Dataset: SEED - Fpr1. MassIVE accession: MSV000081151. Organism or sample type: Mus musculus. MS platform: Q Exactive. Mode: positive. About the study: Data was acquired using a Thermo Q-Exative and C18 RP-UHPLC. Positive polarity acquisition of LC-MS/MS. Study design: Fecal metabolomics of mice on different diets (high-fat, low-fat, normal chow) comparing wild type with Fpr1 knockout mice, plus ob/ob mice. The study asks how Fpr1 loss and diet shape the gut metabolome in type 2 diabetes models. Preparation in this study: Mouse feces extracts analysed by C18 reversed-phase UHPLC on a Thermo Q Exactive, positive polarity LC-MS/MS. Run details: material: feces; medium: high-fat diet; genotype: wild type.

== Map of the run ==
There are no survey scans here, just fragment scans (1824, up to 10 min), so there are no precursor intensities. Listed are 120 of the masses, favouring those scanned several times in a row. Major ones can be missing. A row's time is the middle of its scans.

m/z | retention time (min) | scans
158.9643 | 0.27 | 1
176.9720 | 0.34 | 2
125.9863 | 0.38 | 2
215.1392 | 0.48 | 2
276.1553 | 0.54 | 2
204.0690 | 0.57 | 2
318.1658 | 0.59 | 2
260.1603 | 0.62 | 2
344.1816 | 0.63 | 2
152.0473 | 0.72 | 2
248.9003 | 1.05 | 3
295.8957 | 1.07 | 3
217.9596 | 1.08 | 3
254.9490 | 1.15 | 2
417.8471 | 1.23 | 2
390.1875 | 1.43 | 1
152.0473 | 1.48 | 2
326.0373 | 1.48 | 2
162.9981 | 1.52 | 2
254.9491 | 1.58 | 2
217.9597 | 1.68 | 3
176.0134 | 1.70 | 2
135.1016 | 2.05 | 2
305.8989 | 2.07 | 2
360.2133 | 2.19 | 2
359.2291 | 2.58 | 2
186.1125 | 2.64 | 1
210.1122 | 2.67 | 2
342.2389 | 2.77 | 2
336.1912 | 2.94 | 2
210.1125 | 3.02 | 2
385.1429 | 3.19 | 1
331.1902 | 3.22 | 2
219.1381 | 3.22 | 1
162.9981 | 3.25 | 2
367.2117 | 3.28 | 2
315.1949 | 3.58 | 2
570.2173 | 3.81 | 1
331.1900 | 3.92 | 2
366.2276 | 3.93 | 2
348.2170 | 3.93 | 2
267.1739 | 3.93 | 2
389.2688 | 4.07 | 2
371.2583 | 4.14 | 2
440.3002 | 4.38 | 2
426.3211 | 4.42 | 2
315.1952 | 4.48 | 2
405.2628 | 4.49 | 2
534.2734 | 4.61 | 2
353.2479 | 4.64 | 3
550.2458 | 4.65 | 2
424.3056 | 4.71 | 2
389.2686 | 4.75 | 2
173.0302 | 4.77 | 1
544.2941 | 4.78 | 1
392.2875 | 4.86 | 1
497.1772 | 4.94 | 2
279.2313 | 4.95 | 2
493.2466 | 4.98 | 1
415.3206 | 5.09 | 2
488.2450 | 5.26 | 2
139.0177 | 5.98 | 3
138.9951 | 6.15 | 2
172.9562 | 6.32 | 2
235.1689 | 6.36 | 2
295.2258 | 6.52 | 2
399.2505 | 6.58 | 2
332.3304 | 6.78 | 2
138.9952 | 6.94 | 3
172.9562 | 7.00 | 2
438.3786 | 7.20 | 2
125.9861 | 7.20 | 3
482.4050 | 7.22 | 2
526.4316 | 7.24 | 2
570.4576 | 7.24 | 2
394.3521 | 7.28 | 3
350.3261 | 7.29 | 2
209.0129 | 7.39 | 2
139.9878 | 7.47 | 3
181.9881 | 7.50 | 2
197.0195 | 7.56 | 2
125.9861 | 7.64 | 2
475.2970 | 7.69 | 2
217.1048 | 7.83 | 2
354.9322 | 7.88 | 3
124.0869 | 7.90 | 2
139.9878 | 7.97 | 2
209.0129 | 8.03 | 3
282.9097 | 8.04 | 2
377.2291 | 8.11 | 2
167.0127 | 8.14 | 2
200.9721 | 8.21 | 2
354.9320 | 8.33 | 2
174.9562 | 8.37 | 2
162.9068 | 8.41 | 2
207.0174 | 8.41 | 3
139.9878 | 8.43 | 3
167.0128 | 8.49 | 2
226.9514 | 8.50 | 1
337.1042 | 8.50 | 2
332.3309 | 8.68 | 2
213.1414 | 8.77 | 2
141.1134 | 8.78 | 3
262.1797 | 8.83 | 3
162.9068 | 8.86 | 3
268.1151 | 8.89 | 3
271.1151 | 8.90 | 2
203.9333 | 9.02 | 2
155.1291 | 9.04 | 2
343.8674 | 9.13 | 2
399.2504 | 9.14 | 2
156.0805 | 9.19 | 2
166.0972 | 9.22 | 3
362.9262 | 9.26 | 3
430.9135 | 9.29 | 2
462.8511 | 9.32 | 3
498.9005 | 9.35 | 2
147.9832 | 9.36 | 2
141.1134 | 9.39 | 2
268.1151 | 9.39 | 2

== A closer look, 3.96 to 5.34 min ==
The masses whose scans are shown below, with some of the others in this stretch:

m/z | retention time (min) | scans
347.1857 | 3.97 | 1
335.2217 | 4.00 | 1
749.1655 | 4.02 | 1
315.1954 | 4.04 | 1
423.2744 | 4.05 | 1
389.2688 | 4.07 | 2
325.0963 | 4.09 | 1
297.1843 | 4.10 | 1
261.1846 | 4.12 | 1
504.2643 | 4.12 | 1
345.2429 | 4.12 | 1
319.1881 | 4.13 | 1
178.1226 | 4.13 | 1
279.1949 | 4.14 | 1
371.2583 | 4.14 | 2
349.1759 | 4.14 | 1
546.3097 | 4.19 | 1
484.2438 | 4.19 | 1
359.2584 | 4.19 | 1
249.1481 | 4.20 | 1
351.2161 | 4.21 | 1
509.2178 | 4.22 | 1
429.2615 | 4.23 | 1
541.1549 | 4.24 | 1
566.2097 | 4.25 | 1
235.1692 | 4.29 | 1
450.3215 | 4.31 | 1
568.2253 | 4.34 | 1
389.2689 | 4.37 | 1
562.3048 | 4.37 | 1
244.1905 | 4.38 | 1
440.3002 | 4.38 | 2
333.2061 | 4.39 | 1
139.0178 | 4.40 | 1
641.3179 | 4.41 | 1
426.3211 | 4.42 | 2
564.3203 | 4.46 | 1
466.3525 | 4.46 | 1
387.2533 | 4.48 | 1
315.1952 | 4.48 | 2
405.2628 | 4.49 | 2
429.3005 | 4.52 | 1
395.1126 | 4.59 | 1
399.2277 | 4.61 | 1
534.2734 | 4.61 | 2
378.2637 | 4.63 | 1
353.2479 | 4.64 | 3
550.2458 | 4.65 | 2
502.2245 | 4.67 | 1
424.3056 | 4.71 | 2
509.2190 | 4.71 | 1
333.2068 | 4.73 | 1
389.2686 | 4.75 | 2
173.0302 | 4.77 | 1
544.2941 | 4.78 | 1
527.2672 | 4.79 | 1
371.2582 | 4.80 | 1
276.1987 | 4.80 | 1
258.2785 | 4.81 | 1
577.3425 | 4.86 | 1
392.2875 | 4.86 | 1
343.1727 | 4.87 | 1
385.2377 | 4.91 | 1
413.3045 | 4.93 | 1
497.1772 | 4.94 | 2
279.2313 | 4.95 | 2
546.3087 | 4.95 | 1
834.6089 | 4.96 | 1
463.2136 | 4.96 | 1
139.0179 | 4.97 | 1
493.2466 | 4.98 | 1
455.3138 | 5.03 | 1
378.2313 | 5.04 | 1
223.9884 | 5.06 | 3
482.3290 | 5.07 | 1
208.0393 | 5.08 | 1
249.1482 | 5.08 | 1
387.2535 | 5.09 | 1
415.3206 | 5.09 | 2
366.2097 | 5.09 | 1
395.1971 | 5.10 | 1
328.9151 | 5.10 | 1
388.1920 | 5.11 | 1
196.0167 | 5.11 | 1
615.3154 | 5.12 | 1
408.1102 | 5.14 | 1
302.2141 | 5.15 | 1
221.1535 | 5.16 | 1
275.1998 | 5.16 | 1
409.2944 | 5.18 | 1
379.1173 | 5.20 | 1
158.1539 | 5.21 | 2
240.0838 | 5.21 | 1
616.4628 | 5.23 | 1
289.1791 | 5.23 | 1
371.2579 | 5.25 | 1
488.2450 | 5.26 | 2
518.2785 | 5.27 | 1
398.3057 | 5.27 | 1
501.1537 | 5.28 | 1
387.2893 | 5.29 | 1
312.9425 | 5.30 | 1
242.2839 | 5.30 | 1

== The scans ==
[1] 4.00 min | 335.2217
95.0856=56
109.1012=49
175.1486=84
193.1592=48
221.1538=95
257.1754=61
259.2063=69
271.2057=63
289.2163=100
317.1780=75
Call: The ion is C20H31O4+. Confidence 1.00.
Peak formulas, by exact mass:
95.0856 C7H11+
109.1012 C8H13+
175.1486 C13H19+
193.1592 C13H21O+
221.1538 C14H21O2+
257.1754 C14H25O4+
259.2063 C18H27O+
271.2057 C19H27O+
289.2163 C19H29O2+

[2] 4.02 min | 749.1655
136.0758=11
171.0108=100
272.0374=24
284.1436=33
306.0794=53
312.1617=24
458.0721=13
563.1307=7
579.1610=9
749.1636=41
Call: Tentative: Acid Blue 9 (C37H36N2O9S3, [M+H]+), OS(=O)(=O)c1ccccc1C(=C1C=CC(=[N+](CC)Cc2cccc(S(=O)(=O)O)c2)C=C1)c1ccc(N(CC)Cc2cccc(S(=O)(=O)[O-])c2)cc1, or a close isomer. (Benzenoids > Benzene and substituted derivatives).
Peak formulas, by exact mass:
136.0758 C8H10NO+
171.0108 C7H7O3S+
272.0374 C14H10NO3S+
284.1436 C21H18N+
306.0794 C15H16NO4S+
563.1307 C29H27N2O6S2+
749.1636 precursor

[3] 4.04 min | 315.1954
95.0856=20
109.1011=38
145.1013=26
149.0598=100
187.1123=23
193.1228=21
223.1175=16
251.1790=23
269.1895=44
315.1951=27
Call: The ion is C20H27O3+. Confidence 1.00.
Peak formulas, by exact mass:
95.0856 C7H11+
109.1011 C8H13+
145.1013 C11H13+
149.0598 C9H9O2+
187.1123 C13H15O+
193.1228 C12H17O2+
251.1790 C19H23+
269.1895 C19H25O+
315.1951 precursor

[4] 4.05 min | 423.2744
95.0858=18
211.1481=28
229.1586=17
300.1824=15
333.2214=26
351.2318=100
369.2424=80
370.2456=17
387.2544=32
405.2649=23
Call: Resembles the [M+H]+ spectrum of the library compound (CCC(CO)OC(=O)CCC(C)C1CCC2C3C(=O)CC4CC(O)CCC4(C)C3CC(=O)C12C, m/z 477.3211); the precursor differs by -C4H6. Ion C24H39O6+, neutral C24H38O6. Treat the relationship as a lead only.
Peak formulas, by exact mass:
95.0858 C7H11+
211.1481 C16H19+
229.1586 C16H21O+
333.2214 C24H29O+
351.2318 C24H31O2+
369.2424 C24H33O3+
387.2544 C24H35O4+
405.2649 C24H37O5+

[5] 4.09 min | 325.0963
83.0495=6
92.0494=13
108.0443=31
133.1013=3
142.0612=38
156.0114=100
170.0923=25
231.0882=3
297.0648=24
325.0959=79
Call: Likely formula C13H16N4O4S ([M+H]+, ion C13H17N4O4S+). Confidence 1.00. Class: Benzene and substituted derivatives.
Peak formulas, by exact mass:
83.0495 C5H7O+
92.0494 C6H6N+
108.0443 C6H6NO+
142.0612 C5H8N3O2+
156.0114 C6H6NO2S+
170.0923 C7H12N3O2+
297.0648 C11H13N4O4S+
325.0959 precursor
Structure candidates for C13H16N4O4S [M+H]+, most likely first:
CCOc1nc(NS(=O)(=O)c2ccc(N)cc2)cc(OC)n1 (in silico) 9%
CCOc1cc(NS(=O)(=O)c2ccc(N)cc2)nc(OC)n1 (in silico) 5%
CCOc1cc(OC)nc(NS(=O)(=O)c2ccc(N)cc2)n1 (in silico) 3%
something else 83%

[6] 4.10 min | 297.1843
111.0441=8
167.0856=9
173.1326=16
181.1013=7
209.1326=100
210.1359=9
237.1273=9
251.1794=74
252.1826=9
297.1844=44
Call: Likely formula C20H24O2 ([M+H]+, ion C20H25O2+). Confidence 0.95.
Peak formulas, by exact mass:
111.0441 C6H7O2+
167.0856 C13H11+
173.1326 C13H17+
181.1013 C14H13+
209.1326 C16H17+
237.1273 C17H17O+
251.1794 C19H23+
297.1844 precursor
Structure candidates for C20H24O2 [M+H]+, most likely first:
CC(C)c1ccc2c(c1)CCC1C3=C(CCC21C)C(=O)OC3 44%
something else 56%

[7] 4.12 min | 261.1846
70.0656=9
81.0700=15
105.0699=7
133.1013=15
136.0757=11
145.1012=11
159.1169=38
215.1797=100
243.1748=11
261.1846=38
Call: The ion is C17H25O2+. Confidence 1.00.
Peak formulas, by exact mass:
81.0700 C6H9+
105.0699 C8H9+
133.1013 C10H13+
145.1012 C11H13+
159.1169 C12H15+
215.1797 C16H23+
243.1748 C17H23O+
261.1846 precursor

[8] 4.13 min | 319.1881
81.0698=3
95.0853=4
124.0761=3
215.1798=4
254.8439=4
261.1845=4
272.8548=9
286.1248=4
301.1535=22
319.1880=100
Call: Best ion formula, uncertain: C17H28NaO4+. This ion alone may not settle the call.

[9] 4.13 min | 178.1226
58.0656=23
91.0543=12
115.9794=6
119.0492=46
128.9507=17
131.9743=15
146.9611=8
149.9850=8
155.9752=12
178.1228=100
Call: The ion is C11H16NO+. Confidence 0.99.
Peak formulas, by exact mass:
58.0656 C3H8N+
91.0543 C7H7+
119.0492 C8H7O+
178.1228 precursor

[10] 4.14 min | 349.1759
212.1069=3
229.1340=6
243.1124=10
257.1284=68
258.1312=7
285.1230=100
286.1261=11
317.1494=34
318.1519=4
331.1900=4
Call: Likely formula C18H24N2O5 ([M+H]+, ion C18H25N2O5+). Confidence 0.94.
Peak formulas, by exact mass:
229.1340 C14H17N2O+
243.1124 C14H15N2O2+
257.1284 C15H17N2O2+
285.1230 C16H17N2O3+
317.1494 C17H21N2O4+

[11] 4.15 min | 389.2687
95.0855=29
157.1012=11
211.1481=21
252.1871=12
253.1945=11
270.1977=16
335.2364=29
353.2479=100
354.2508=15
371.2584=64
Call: The ion is C24H37O4+. Confidence 1.00. Class: Steroids and steroid derivatives.
Peak formulas, by exact mass:
95.0855 C7H11+
157.1012 C12H13+
211.1481 C16H19+
252.1871 C19H24+•
253.1945 C19H25+
270.1977 C19H26O+•
335.2364 C24H31O+
353.2479 C24H33O2+
371.2584 C24H35O3+

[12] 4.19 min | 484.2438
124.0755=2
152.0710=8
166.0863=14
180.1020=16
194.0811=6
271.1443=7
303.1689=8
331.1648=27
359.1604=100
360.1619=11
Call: Likely formula C26H33N3O6 ([M+H]+, ion C26H34N3O6+). Confidence 0.94. Class: Tetrapyrroles and derivatives.
Peak formulas, by exact mass:
152.0710 C8H10NO2+
166.0863 C9H12NO2+
180.1020 C10H14NO2+
194.0811 C10H12NO3+
271.1443 C16H19N2O2+
331.1648 C18H23N2O4+
359.1604 C19H23N2O5+

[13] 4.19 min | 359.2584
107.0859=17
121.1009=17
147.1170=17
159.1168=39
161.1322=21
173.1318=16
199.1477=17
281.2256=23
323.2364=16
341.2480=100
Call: The ion is C23H35O3+. Confidence 1.00. Class: Steroids and steroid derivatives.
Peak formulas, by exact mass:
107.0859 C8H11+
121.1009 C9H13+
147.1170 C11H15+
159.1168 C12H15+
161.1322 C12H17+
173.1318 C13H17+
199.1477 C15H19+
281.2256 C21H29+
323.2364 C23H31O+
341.2480 C23H33O2+

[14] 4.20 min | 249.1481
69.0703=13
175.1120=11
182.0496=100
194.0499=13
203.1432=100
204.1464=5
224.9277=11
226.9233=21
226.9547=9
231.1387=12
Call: The ion is C15H21O3+. This ion alone may not settle the call. Much of the strong signal is not assigned to this ion.

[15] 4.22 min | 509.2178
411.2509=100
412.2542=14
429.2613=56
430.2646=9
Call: Likely formula C24H38O8S ([M+Na]+, ion C24H38NaO8S+). Confidence 0.99. Class: Steroids and steroid derivatives.
Peak formulas, by exact mass:
411.2509 C24H36NaO4+
429.2613 C24H38NaO5+
Structure candidates for C24H38O8S [M+Na]+, most likely first:
CC(CCC(=O)O)C1CCC2C3C(O)CC4CC(OS(=O)(=O)O)CCC4(C)C3CC(=O)C12C (in silico) 13%
CC(CCC(=O)O)C1CCC2C3C(OS(=O)(=O)O)CC4CC(=O)CCC4(C)C3CC(O)C12C 13%
CC(CCC(=O)O)C1CCC2C3C(=O)CC4CC(O)CCC4(C)C3CC(OS(=O)(=O)O)C12C (in silico) 3%
something else 71%

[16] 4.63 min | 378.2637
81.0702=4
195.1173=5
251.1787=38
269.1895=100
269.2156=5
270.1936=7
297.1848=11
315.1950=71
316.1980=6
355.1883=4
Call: Likely formula C22H32O4 ([M+NH4]+, ion C22H36NO4+). Confidence 0.85. Class: Prenol lipids.
Peak formulas, by exact mass:
195.1173 C15H15+
251.1787 C19H23+
269.1895 C19H25O+
297.1848 C20H25O2+
315.1950 C20H27O3+

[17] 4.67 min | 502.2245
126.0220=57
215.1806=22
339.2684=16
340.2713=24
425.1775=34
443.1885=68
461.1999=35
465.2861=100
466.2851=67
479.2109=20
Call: Not annotated.

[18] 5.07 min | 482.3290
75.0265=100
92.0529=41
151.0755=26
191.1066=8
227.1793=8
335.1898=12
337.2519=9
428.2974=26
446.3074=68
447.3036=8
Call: Likely formula C27H47NO4S ([M+H]+, ion C27H48NO4S+). Confidence 0.89. Class: Steroids and steroid derivatives.
Peak formulas, by exact mass:
75.0265 C3H7S+
92.0529 C3H10NS+
151.0755 C9H11O2+
191.1066 C12H15O2+
227.1793 C17H23+
337.2519 C24H33O+
428.2974 C27H42NOS+
446.3074 C27H44NO2S+
Structure candidates for C27H47NO4S [M+H]+, most likely first:
CSCCNC(=O)CCC(C)C1CCC2C3C(O)C(O)C4CC(O)CCC4(C)C3CCC12C 45%
CSCCNC(=O)CCC(C)C1CCC2C3C(O)CC4CC(O)CCC4(C)C3CC(O)C12C 21%
something else 34%

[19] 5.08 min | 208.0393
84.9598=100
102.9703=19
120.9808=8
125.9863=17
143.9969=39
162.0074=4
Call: Reads as calcium adduct ion (CaC7H10N3O2+). Confidence 0.80.

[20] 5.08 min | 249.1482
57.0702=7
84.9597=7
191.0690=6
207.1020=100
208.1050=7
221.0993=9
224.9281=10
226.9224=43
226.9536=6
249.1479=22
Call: Best ion formula, uncertain: C15H21O3+. Confidence 0.80.
Peak formulas, by exact mass:
57.0702 C4H9+
207.1020 C12H15O3+
249.1479 precursor
Structure candidates for C15H20O3 [M+H]+, most likely first:
5-methoxy-2,2-dimethyl-7-propan-2-yloxychromene, COc1cc(OC(C)C)cc2c1C=CC(C)(C)O2 5%
6-methoxy-2,2-dimethyl-7-propan-2-yloxychromene, COc1cc2c(cc1OC(C)C)OC(C)(C)C=C2 5%
7-methoxy-2,2-dimethyl-6-propan-2-yloxychromene, COc1cc2c(cc1OC(C)C)C=CC(C)(C)O2 3%
something else 87%

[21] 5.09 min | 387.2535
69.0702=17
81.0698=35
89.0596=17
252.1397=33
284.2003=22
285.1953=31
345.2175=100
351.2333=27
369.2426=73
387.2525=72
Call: Best ion formula, uncertain: C24H35O4+. Confidence 0.65.
Peak formulas, by exact mass:
69.0702 C5H9+
81.0698 C6H9+
351.2333 C24H31O2+
369.2426 C24H33O3+
387.2525 precursor

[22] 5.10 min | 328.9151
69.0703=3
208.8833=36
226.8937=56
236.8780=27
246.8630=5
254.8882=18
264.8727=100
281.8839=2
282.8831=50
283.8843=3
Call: Reads as inorganic or metal-containing ion. Confidence 0.80.

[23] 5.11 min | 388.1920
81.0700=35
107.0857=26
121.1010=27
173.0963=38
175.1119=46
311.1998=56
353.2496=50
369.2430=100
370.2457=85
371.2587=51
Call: The ion is C20H31NNaO3S+. This ion alone may not settle the call.

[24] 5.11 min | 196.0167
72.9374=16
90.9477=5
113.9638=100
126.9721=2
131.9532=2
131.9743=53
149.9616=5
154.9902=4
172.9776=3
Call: Reads as inorganic or metal-containing ion. Confidence 0.80.

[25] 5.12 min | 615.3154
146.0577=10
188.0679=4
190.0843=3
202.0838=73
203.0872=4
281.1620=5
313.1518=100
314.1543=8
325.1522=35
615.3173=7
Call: [M+Na]+ of C33H44N4O6, probably Urobilinogen, CCC1=C(C)C(Cc2[nH]c(Cc3[nH]c(CC4NC(=O)C(C)=C4CC)c(C)c3CCC(=O)O)c(CCC(=O)O)c2C)NC1=O. Confidence 0.74. Class: Tetrapyrroles and derivatives.
Peak formulas, by exact mass:
146.0577 C7H9NNaO+
202.0838 C10H13NNaO2+
325.1522 C17H22N2NaO3+
615.3173 precursor
Structure candidates for C33H44N4O6 [M+Na]+, most likely first:
Urobilinogen, CCC1=C(C)C(Cc2[nH]c(Cc3[nH]c(CC4NC(=O)C(C)=C4CC)c(C)c3CCC(=O)O)c(CCC(=O)O)c2C)NC1=O 74%
CCC1=C(C)C(Cc2[nH]c(Cc3[nH]c(CC4NC(=O)C(CC)=C4C)c(C)c3CCC(=O)O)c(CCC(=O)O)c2C)NC1=O 8%
something else 18%

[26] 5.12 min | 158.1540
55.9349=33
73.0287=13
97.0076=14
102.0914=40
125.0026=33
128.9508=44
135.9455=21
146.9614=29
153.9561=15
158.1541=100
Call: Likely formula C9H19NO ([M+H]+, ion C9H20NO+). Much of the strong signal is not assigned to this ion.

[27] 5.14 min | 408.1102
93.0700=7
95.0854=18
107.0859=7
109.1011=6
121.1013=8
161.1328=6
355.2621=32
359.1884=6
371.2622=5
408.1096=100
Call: Likely formula C18H19N5O3S ([M+Na]+, ion C18H19N5NaO3S+). Confidence 0.93. Class: Benzene and substituted derivatives. This ion alone may not settle the call.
Peak formulas, by exact mass:
93.0700 C7H9+
95.0854 C7H11+
107.0859 C8H11+
109.1011 C8H13+
121.1013 C9H13+
161.1328 C12H17+
408.1096 precursor

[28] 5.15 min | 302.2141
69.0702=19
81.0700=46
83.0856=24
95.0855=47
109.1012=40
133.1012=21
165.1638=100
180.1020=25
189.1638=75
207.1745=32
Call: Best ion formula, uncertain: C16H32NO2S+. This scan alone may not settle the call. Confidence 0.78.
Peak formulas, by exact mass:
69.0702 C5H9+
81.0700 C6H9+
83.0856 C6H11+
95.0855 C7H11+
109.1012 C8H13+
133.1012 C10H13+
165.1638 C12H21+
189.1638 C14H21+
207.1745 C14H23O+

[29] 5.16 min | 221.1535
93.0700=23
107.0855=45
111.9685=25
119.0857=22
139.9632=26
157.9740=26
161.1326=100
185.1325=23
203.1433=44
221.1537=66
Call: Likely formula C14H20O2 ([M+H]+, ion C14H21O2+). Confidence 0.84.
Peak formulas, by exact mass:
93.0700 C7H9+
107.0855 C8H11+
119.0857 C9H11+
161.1326 C12H17+
185.1325 C14H17+
203.1433 C14H19O+
221.1537 precursor

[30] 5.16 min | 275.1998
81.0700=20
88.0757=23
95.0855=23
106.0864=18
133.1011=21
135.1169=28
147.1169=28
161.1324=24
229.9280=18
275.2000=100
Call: By mass alone: 161.1324 C12H17+, 147.1169 C11H15+, 135.1169 C10H15+, 133.1011 C10H13+, 95.0855 C7H11+, 81.0700 C6H9+.

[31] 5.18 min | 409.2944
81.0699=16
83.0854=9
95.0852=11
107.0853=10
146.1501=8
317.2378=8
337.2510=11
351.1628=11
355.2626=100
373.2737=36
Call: Likely formula C24H40O5 ([M+H]+, ion C24H41O5+). Confidence 0.82. Class: Steroids and steroid derivatives.
Peak formulas, by exact mass:
81.0699 C6H9+
83.0854 C6H11+
95.0852 C7H11+
107.0853 C8H11+
355.2626 C24H35O2+
373.2737 C24H37O3+
Structure candidates for C24H40O5 [M+H]+, most likely first:
Muricholic acid, CC(CCC(=O)O)C1CCC2C3C(O)C(O)C4CC(O)CCC4(C)C3CCC12C 9%
cholic acid, CC(CCC(=O)O)C1CCC2C3C(O)CC4CC(O)CCC4(C)C3CC(O)C12C 6%
CC(CCC(=O)O)C1CC(O)C2C3CCC4CC(O)CCC4(C)C3C(O)CC12C 5%
1beta,3alpha,7alpha-Trihydroxy-5beta-cholan-24-oic Acid, CC(CCC(=O)O)C1CCC2C3C(O)CC4CC(O)CC(O)C4(C)C3CCC12C 4%
something else 76%

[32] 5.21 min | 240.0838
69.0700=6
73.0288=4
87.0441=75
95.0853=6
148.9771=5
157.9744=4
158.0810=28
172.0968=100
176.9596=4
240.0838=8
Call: Best ion formula, uncertain: C9H15NNaO5+. This ion alone may not settle the call. Confidence 0.70.
Peak formulas, by exact mass:
69.0700 C5H9+
73.0288 C3H5O2+
87.0441 C4H7O2+
95.0853 C7H11+
158.0810 C7H12NO3+
172.0968 C8H14NO3+
240.0838 precursor

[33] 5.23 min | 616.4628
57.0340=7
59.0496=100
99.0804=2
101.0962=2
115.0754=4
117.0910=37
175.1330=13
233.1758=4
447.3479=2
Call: [M+NH4]+ of C30H62O11, probably PPG (10), CC(O)COC(C)COC(C)COC(C)COC(C)COC(C)COC(C)COC(C)COC(C)COC(C)CO. Confidence 0.81. Class: Organooxygen compounds.
Peak formulas, by exact mass:
57.0340 C3H5O+
59.0496 C3H7O+
117.0910 C6H13O2+
175.1330 C9H19O3+
233.1758 C12H25O4+
Structure candidates for C30H62O11 [M+NH4]+, most likely first:
PPG (10), CC(O)COC(C)COC(C)COC(C)COC(C)COC(C)COC(C)COC(C)COC(C)COC(C)CO 81%
CC(O)COC(C)COC(C)COC(C)COC(C)COCC(C)OCC(C)OCC(C)OCC(C)OCC(C)O 6%
something else 13%

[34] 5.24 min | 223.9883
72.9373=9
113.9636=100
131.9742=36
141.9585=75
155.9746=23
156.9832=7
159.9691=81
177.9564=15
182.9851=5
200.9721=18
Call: Reads as inorganic or metal-containing ion. Confidence 0.80.

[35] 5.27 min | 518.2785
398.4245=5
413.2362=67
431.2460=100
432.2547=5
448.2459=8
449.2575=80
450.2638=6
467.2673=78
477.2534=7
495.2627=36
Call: Candidate ion formulas, none certain: C25H44NO8S+, score 0.37.

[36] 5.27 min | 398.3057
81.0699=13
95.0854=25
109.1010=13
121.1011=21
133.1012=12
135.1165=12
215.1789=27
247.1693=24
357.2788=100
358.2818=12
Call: Best ion formula, uncertain: C26H40NO2+. Confidence 0.65.
Peak formulas, by exact mass:
81.0699 C6H9+
95.0854 C7H11+
109.1010 C8H13+
121.1011 C9H13+
133.1012 C10H13+
135.1165 C10H15+
215.1789 C16H23+
247.1693 C16H23O2+
357.2788 C24H37O2+
Structure candidates for C26H43NO4 [M+H-2H2O]+, most likely first:
CC(=O)NC1CC2CC(O)CCC2(C)C2CCC3(C)C(C(C)CCC(=O)O)CCC3C12 10%
CC(=O)NC1CCC2(C)C(C1)CC(O)C1C2CCC2(C)C(C(C)CCC(=O)O)CCC12 (in silico) 7%
something else 83%

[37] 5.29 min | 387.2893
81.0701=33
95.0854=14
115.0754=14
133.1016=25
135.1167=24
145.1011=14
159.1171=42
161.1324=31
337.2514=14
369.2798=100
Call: Likely COC(=O)CCC(C)C1CCC2C3C(O)C(O)C4CC(O)CCC4(C)C3CCC12C or a close isomer (C25H42O5, [M+H-2H2O]+). Confidence 0.82. Class: Steroids and steroid derivatives.
Peak formulas, by exact mass:
81.0701 C6H9+
95.0854 C7H11+
115.0754 C6H11O2+
133.1016 C10H13+
135.1167 C10H15+
145.1011 C11H13+
159.1171 C12H15+
161.1324 C12H17+
337.2514 C24H33O+
369.2798 C25H37O2+
Structure candidates, most likely first:
COC(=O)CCC(C)C1CCC2C3C(O)C(O)C4CC(O)CCC4(C)C3CCC12C as [M+H-2H2O]+ 22%
COC(=O)CCC(C)C1CCC2C3C(O)CC4(O)CC(O)CCC4(C)C3CCC12C as [M+H-2H2O]+ 8%
COC(=O)CCC(C)C1CCC2C3CC(=O)C4CC(O)CCC4(C)C3CCC12C as [M+H-H2O]+ 4%
something else 66%

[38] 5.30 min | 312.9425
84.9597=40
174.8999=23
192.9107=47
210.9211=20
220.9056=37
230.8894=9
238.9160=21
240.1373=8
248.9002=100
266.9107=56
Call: Reads as inorganic or metal-containing ion. Confidence 0.80.

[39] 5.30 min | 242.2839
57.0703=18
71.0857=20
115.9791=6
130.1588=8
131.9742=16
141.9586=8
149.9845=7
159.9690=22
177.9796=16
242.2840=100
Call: The ion is C16H36N+.

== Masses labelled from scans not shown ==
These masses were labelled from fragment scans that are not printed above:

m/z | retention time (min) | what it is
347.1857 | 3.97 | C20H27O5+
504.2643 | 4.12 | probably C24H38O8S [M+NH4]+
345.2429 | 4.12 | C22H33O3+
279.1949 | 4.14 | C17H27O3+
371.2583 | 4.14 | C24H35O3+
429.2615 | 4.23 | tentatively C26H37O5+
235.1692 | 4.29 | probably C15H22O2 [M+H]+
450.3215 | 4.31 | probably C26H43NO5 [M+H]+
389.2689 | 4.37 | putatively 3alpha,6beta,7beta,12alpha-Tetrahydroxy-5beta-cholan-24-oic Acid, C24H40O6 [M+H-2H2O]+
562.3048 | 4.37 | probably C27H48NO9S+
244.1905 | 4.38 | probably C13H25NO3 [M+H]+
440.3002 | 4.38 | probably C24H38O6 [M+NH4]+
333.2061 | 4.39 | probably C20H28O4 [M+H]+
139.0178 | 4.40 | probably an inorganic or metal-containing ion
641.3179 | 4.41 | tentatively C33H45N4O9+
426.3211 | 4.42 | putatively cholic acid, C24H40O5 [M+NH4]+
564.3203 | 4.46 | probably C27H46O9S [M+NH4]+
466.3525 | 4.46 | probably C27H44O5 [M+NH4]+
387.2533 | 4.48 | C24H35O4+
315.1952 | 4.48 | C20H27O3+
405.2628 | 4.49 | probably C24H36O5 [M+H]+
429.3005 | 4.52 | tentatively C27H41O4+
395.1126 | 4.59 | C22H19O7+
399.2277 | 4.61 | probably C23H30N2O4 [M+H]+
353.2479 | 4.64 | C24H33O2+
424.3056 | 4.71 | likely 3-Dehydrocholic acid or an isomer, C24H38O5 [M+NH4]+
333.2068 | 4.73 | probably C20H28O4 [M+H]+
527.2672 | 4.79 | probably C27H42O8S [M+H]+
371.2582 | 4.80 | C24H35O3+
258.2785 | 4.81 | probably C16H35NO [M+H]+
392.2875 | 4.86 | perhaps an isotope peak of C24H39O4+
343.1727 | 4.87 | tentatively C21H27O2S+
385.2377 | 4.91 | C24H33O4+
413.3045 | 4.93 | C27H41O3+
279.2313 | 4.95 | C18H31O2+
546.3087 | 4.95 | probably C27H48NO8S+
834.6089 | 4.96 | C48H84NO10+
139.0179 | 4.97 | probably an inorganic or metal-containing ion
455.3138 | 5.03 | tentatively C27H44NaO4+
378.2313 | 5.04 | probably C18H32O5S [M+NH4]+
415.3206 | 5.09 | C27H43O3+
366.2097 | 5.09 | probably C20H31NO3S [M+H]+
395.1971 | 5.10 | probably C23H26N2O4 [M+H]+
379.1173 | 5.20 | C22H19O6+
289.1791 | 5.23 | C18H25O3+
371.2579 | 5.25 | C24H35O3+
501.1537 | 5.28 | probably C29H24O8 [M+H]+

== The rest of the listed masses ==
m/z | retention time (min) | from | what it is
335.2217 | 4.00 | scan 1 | C20H31O4+
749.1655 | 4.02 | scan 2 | tentatively Acid Blue 9 or an isomer, C37H36N2O9S3 [M+H]+, usually a lab contaminant
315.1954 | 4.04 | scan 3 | C20H27O3+
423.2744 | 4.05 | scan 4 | probably C24H38O6 [M+H]+
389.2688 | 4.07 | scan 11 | C24H37O4+
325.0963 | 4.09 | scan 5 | probably C13H16N4O4S [M+H]+
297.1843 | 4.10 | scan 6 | probably C20H24O2 [M+H]+
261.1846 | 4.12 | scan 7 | C17H25O2+
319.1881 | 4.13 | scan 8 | tentatively C17H28NaO4+
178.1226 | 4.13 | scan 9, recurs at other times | C11H16NO+ (perhaps background, or a peak's tail)
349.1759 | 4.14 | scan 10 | probably C18H24N2O5 [M+H]+
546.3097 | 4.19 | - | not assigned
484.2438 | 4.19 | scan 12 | probably C26H33N3O6 [M+H]+
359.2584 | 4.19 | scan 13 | C23H35O3+
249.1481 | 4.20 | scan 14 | probably C15H21O3+ (the spectrum may be mixed)
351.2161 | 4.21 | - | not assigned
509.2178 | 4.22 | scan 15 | probably C24H38O8S [M+Na]+
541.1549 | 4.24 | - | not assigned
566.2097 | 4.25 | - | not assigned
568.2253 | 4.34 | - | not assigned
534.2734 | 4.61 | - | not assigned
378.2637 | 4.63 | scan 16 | probably C22H32O4 [M+NH4]+
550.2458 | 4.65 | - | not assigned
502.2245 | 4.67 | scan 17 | not assigned
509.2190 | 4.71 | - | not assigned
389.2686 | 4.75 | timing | probably [M+H-H2O]+ of the molecule that gives 424.3056 (likely 3-Dehydrocholic acid or an isomer)
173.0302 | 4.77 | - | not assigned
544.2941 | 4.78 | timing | probably [M+NH4]+ of the molecule that gives 527.2672 (C27H42O8S)
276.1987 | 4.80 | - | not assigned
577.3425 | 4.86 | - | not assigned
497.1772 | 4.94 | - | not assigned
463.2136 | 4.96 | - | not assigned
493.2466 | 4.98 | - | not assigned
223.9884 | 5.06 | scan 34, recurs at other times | probably an inorganic or metal-containing ion (perhaps background, or a peak's tail)
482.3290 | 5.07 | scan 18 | probably C27H47NO4S [M+H]+
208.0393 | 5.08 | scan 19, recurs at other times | probably a calcium adduct ion (perhaps background, or a peak's tail)
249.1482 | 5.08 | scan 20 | tentatively C15H21O3+
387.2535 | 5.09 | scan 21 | tentatively C24H35O4+
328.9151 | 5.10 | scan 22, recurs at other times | probably an inorganic or metal-containing ion (perhaps background, or a peak's tail)
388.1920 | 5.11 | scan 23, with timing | probably [M+Na]+ of the molecule that gives 366.2097 (C20H31NO3S)
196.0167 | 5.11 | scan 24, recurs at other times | probably an inorganic or metal-containing ion (perhaps background, or a peak's tail)
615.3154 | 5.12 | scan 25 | likely Urobilinogen, C33H44N4O6 [M+Na]+
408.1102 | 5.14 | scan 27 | probably C18H19N5O3S [M+Na]+
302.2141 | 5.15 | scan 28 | tentatively C16H32NO2S+
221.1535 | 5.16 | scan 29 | probably C14H20O2 [M+H]+
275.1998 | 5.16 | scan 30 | not assigned
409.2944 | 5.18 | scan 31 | probably C24H40O5 [M+H]+
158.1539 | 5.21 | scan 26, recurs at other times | probably C9H19NO [M+H]+ (the spectrum may be mixed) (perhaps background, or a peak's tail)
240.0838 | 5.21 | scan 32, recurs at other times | tentatively C9H15NNaO5+ (perhaps background, or a peak's tail)
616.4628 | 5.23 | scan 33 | likely PPG (10), C30H62O11 [M+NH4]+, usually a lab contaminant
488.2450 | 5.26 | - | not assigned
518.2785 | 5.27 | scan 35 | not assigned
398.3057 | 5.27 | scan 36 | tentatively C26H40NO2+
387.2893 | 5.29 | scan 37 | likely COC(=O)CCC(C)C1CCC2C3C(O)C(O)C4CC(O)CCC4(C)C3CCC12C or an isomer, C25H42O5 [M+H-2H2O]+
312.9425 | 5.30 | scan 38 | probably an inorganic or metal-containing ion
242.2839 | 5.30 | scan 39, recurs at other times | probably C16H36N+ (perhaps background, or a peak's tail)

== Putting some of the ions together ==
- At 4.71 min, 2 masses probably come from one molecule, likely 3-Dehydrocholic acid or an isomer (C24H38O5): 424.3056 [M+NH4]+ and 389.2686 [M+H-H2O]+.
- At 4.79 min, 2 masses probably come from one molecule, C27H42O8S: 527.2672 [M+H]+ and 544.2941 [M+NH4]+.
- At 5.09 min, 2 masses probably come from one molecule, C20H31NO3S: 366.2097 [M+H]+ and 388.1920 [M+Na]+.